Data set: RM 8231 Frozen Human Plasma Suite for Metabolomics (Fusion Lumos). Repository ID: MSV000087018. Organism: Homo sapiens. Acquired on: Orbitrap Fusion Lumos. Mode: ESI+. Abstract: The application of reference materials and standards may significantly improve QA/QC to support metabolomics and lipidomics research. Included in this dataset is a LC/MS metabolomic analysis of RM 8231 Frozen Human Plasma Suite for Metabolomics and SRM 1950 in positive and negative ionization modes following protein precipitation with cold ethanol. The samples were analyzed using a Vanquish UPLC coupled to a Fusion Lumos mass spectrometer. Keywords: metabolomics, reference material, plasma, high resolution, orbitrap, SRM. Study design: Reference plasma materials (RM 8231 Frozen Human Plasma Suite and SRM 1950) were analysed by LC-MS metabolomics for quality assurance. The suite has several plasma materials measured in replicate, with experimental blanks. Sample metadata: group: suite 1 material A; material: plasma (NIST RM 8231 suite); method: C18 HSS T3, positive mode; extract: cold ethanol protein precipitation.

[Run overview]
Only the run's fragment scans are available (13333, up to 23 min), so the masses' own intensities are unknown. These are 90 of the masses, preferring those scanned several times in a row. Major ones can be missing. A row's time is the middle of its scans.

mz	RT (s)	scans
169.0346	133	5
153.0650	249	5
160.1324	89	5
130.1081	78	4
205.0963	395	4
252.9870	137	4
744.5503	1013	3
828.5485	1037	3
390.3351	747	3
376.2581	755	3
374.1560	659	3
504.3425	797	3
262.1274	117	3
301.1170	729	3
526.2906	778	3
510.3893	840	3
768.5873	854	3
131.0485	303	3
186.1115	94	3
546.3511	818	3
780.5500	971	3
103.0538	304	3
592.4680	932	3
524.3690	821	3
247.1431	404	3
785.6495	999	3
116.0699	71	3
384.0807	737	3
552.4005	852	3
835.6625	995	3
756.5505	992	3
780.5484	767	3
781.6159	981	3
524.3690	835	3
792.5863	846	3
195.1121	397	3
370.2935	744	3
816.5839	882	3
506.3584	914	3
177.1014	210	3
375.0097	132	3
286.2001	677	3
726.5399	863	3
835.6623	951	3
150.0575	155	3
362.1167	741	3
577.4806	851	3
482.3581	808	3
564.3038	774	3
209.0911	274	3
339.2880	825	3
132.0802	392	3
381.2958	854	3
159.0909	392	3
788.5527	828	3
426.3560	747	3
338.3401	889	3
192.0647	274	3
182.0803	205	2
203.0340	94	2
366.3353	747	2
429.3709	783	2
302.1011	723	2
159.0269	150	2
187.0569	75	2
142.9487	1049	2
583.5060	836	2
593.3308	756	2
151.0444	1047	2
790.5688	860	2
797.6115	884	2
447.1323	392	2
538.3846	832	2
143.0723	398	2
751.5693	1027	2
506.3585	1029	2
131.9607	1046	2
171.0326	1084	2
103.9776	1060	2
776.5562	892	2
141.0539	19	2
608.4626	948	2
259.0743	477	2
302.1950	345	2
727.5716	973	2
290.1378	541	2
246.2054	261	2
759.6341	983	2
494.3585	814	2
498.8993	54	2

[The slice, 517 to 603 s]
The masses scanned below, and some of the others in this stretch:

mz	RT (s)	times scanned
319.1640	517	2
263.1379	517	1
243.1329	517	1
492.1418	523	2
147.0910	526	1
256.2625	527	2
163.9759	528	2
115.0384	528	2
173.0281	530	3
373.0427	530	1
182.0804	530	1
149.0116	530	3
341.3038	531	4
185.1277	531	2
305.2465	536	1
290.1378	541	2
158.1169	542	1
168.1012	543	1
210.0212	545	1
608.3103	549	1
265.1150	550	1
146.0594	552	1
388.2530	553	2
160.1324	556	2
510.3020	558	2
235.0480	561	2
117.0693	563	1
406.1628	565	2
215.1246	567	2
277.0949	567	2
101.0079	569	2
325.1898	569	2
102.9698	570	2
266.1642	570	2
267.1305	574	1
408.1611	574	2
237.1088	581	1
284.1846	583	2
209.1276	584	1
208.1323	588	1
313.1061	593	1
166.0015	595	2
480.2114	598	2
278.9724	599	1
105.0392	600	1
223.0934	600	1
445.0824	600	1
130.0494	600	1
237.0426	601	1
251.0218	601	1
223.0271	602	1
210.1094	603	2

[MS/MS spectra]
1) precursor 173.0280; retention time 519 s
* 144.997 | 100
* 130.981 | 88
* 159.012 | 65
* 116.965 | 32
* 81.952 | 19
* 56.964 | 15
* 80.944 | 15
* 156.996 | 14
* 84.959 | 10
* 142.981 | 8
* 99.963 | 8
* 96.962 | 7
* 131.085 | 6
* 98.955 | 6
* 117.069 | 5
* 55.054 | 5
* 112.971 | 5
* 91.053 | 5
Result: Reads as inorganic or metal-containing ion. A better scan would help confirm this.

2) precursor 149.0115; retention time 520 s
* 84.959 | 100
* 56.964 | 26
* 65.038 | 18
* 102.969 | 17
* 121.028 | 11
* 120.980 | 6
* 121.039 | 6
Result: Likely calcium adduct ion: CaC3H9O4+. A better scan would help confirm this.

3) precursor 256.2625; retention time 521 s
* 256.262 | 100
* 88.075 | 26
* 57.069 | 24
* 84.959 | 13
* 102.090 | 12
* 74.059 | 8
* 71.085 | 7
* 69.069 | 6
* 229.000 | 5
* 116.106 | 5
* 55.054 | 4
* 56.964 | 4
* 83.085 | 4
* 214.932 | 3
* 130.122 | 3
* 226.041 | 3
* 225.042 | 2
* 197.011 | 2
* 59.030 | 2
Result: [M+H]+ of C16H33NO; probably Palmitamide, CCCCCCCCCCCCCCCC(N)=O or a near isomer. Class: Fatty Acyls.
Fragment ions: 55.054: C4H7+; 57.069: C4H9+; 69.069: C5H9+; 71.085: C5H11+; 74.059: C3H8NO+; 83.085: C6H11+; 88.075: C4H10NO+; 102.090: C5H12NO+; 116.106: C6H14NO+; 130.122: C7H16NO+; 256.262: C16H34NO+ (precursor)
Possible structures for C16H33NO [M+H]+ (probability): Palmitamide, CCCCCCCCCCCCCCCC(N)=O: 44%; something else: 56%

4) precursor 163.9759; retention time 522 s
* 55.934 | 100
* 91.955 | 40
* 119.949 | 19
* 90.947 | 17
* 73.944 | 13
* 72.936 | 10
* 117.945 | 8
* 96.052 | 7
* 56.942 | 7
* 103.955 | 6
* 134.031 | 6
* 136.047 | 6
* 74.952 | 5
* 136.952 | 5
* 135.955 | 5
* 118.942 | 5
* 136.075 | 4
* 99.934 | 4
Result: Reads as inorganic or metal-containing ion.

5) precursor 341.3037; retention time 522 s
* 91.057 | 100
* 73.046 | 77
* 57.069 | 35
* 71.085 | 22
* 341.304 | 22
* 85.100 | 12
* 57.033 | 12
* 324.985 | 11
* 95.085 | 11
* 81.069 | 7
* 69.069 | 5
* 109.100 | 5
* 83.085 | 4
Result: The ion is C21H41O3+. A better scan would help confirm this. Some main peaks are unassigned, so the spectrum may be mixed.

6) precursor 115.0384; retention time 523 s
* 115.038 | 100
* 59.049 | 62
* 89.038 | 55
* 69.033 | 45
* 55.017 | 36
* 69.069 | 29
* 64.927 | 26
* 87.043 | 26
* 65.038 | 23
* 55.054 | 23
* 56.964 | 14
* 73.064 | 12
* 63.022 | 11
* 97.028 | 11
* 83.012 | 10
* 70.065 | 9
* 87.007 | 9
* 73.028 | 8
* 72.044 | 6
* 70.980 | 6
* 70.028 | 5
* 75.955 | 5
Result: Neutral losses: H2O to 97.028, CO to 87.043, CH2O2 to 69.033, C2H4O2 to 55.017. Small ions: 97.028 C5H5O2+, 87.043 C4H7O2+, 87.007 C3H3O3+, 83.012 C4H3O2+, 73.028 C3H5O2+, 70.028 C3H4NO+, 69.033 C4H5O+, 65.038 C5H5+, 63.022 C5H3+, 59.049 C3H7O+, 55.054 C4H7+, 55.017 C3H3O+.

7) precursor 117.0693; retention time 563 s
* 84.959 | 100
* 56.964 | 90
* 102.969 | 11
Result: Tentative composition C9H9+. This spectrum alone may not be enough to confirm it. Some main peaks are unassigned, so the spectrum may be mixed.

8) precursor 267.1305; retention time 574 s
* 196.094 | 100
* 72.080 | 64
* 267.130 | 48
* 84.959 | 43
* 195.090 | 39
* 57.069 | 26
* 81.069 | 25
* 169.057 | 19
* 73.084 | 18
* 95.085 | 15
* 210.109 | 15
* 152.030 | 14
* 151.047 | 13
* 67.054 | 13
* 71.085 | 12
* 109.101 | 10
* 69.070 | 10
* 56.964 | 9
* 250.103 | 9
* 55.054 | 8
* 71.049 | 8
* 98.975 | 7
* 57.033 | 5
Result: Tentative composition C11H20N2NaO4+. Another ion of the same compound would help confirm this.
Fragment ions: 55.054: C4H7+; 57.033: C3H5O+; 57.069: C4H9+; 67.054: C5H7+; 69.070: C5H9+; 71.049: C4H7O+; 71.085: C5H11+; 72.080: C4H10N+; 81.069: C6H9+; 95.085: C7H11+; 109.101: C8H13+; 151.047: C5H8N2NaO2+; 152.030: C5H7NNaO3+; 169.057: C5H10N2NaO3+ (loss of C6H10O); 210.109: C9H17NNaO3+ (loss of C2H3NO); 250.103: C11H17NNaO4+ (loss of NH3); 267.130: C11H20N2NaO4+ (precursor)

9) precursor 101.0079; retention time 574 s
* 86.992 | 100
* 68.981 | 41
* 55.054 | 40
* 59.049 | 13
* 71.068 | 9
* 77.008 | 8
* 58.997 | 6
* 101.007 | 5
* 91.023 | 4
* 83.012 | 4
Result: Likely magnesium adduct ion: MgC2H5O3+.

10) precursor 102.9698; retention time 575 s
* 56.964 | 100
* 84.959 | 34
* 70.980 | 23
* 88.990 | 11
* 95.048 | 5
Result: Likely calcium adduct ion: CaCH3O3+.

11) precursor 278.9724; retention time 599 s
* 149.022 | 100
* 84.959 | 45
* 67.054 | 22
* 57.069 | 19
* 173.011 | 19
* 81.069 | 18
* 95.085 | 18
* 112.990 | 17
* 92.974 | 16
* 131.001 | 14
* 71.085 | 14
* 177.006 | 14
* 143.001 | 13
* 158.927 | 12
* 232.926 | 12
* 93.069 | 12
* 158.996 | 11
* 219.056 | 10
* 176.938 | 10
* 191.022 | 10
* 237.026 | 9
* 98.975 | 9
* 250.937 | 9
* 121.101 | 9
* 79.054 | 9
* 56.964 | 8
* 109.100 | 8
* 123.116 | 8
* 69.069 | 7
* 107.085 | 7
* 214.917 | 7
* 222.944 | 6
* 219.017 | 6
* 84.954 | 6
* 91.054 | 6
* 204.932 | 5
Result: Likely calcium adduct ion: CaC11H8O4Cl+.

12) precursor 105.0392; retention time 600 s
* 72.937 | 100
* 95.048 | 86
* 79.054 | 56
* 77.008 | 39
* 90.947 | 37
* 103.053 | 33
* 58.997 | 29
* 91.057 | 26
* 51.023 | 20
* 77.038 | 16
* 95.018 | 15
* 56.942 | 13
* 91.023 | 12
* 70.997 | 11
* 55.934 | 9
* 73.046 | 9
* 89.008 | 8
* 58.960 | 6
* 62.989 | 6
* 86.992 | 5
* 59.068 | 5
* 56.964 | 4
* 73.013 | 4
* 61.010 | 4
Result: Neutral losses: C2H4 to 77.008, C2H6O to 58.997.

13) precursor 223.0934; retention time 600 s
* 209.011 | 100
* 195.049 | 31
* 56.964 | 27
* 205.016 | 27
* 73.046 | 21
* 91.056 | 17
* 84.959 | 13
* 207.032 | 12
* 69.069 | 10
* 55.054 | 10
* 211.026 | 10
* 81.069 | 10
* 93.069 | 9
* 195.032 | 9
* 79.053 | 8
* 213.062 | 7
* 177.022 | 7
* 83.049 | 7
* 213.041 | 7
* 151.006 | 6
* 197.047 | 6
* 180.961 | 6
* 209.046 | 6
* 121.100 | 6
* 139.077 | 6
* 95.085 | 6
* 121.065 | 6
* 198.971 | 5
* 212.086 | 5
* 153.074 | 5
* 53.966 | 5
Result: Tentative composition C10H16NaO4+. Some main peaks are unassigned, so the spectrum may be mixed.

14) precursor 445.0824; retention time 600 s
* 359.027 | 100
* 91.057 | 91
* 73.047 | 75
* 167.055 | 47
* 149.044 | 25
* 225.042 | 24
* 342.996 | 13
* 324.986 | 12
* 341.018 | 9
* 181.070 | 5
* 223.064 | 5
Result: Reads as siloxane background ion.

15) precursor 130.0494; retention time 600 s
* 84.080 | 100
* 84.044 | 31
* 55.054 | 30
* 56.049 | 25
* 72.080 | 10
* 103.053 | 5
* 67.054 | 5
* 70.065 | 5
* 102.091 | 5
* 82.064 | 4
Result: Ion C5H8NO3+, likely [M+H]+ of C5H7NO3; structure open.

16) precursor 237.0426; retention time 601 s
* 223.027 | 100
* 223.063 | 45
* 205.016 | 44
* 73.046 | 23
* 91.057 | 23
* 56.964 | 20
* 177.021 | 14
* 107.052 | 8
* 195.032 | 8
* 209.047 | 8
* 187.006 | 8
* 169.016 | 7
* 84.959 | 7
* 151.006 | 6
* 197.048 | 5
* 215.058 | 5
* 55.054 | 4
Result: Neutral losses: CH4O to 205.016, C2H4O2 to 177.021.

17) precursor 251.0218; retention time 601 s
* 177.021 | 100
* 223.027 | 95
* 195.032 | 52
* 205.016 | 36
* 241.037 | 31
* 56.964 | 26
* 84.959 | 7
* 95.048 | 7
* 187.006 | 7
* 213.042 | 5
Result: Likely calcium adduct ion: CaC10H11O5+.

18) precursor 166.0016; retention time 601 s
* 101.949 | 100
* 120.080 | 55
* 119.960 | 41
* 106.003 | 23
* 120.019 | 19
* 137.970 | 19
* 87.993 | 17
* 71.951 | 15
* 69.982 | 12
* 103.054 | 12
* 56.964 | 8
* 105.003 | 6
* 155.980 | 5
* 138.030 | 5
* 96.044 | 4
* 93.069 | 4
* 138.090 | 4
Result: Reads as inorganic or metal-containing ion. A better scan would help confirm this.

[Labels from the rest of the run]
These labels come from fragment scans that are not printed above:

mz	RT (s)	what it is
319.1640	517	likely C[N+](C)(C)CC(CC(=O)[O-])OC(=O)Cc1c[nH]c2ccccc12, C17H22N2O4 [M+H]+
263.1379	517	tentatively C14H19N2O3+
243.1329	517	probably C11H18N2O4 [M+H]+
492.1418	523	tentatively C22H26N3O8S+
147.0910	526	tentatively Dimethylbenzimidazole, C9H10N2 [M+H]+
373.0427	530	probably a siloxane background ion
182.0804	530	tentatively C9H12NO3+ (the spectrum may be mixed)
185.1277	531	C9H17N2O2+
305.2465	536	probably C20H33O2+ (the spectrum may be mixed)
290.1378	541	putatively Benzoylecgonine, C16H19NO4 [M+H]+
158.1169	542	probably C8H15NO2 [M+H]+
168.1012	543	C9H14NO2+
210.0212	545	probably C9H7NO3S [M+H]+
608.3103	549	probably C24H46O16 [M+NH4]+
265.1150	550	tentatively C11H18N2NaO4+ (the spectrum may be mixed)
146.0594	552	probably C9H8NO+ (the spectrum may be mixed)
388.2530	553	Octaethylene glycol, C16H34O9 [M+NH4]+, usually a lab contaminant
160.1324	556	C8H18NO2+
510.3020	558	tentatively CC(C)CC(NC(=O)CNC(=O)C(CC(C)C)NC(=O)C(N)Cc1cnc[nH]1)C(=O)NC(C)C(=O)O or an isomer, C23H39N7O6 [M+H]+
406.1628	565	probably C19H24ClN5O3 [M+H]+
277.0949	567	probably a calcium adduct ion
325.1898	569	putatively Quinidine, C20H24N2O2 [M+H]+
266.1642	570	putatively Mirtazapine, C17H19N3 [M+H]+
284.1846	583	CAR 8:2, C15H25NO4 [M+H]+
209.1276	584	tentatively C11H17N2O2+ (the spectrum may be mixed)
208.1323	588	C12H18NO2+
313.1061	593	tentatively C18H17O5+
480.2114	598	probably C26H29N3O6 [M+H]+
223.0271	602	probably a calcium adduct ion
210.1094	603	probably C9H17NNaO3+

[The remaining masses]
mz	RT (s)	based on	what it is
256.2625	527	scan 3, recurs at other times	likely Palmitamide or an isomer, C16H33NO [M+H]+, usually a lab contaminant (perhaps background, or a peak's tail)
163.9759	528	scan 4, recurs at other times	probably an inorganic or metal-containing ion (perhaps background, or a peak's tail)
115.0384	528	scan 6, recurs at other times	unassigned (perhaps background, or a peak's tail)
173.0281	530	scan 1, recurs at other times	probably an inorganic or metal-containing ion (perhaps background, or a peak's tail)
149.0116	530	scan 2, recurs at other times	probably a calcium adduct ion (perhaps background, or a peak's tail)
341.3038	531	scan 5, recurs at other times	probably C21H41O3+ (the spectrum may be mixed) (perhaps background, or a peak's tail)
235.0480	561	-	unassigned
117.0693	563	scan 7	tentatively C9H9+ (the spectrum may be mixed)
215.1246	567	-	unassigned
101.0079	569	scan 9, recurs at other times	probably a magnesium adduct ion (perhaps background, or a peak's tail)
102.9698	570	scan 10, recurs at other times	probably a calcium adduct ion (perhaps background, or a peak's tail)
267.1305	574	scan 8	tentatively C11H20N2NaO4+
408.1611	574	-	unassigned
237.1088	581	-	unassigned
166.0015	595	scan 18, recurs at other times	probably an inorganic or metal-containing ion (perhaps background, or a peak's tail)
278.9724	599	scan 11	probably a calcium adduct ion
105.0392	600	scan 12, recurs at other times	unassigned (perhaps background, or a peak's tail)
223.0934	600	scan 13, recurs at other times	tentatively C10H16NaO4+ (the spectrum may be mixed) (perhaps background, or a peak's tail)
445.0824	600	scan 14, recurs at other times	probably a siloxane background ion (perhaps background, or a peak's tail)
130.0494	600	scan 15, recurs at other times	probably C5H7NO3 [M+H]+ (perhaps background, or a peak's tail)
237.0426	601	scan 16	unassigned
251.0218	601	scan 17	probably a calcium adduct ion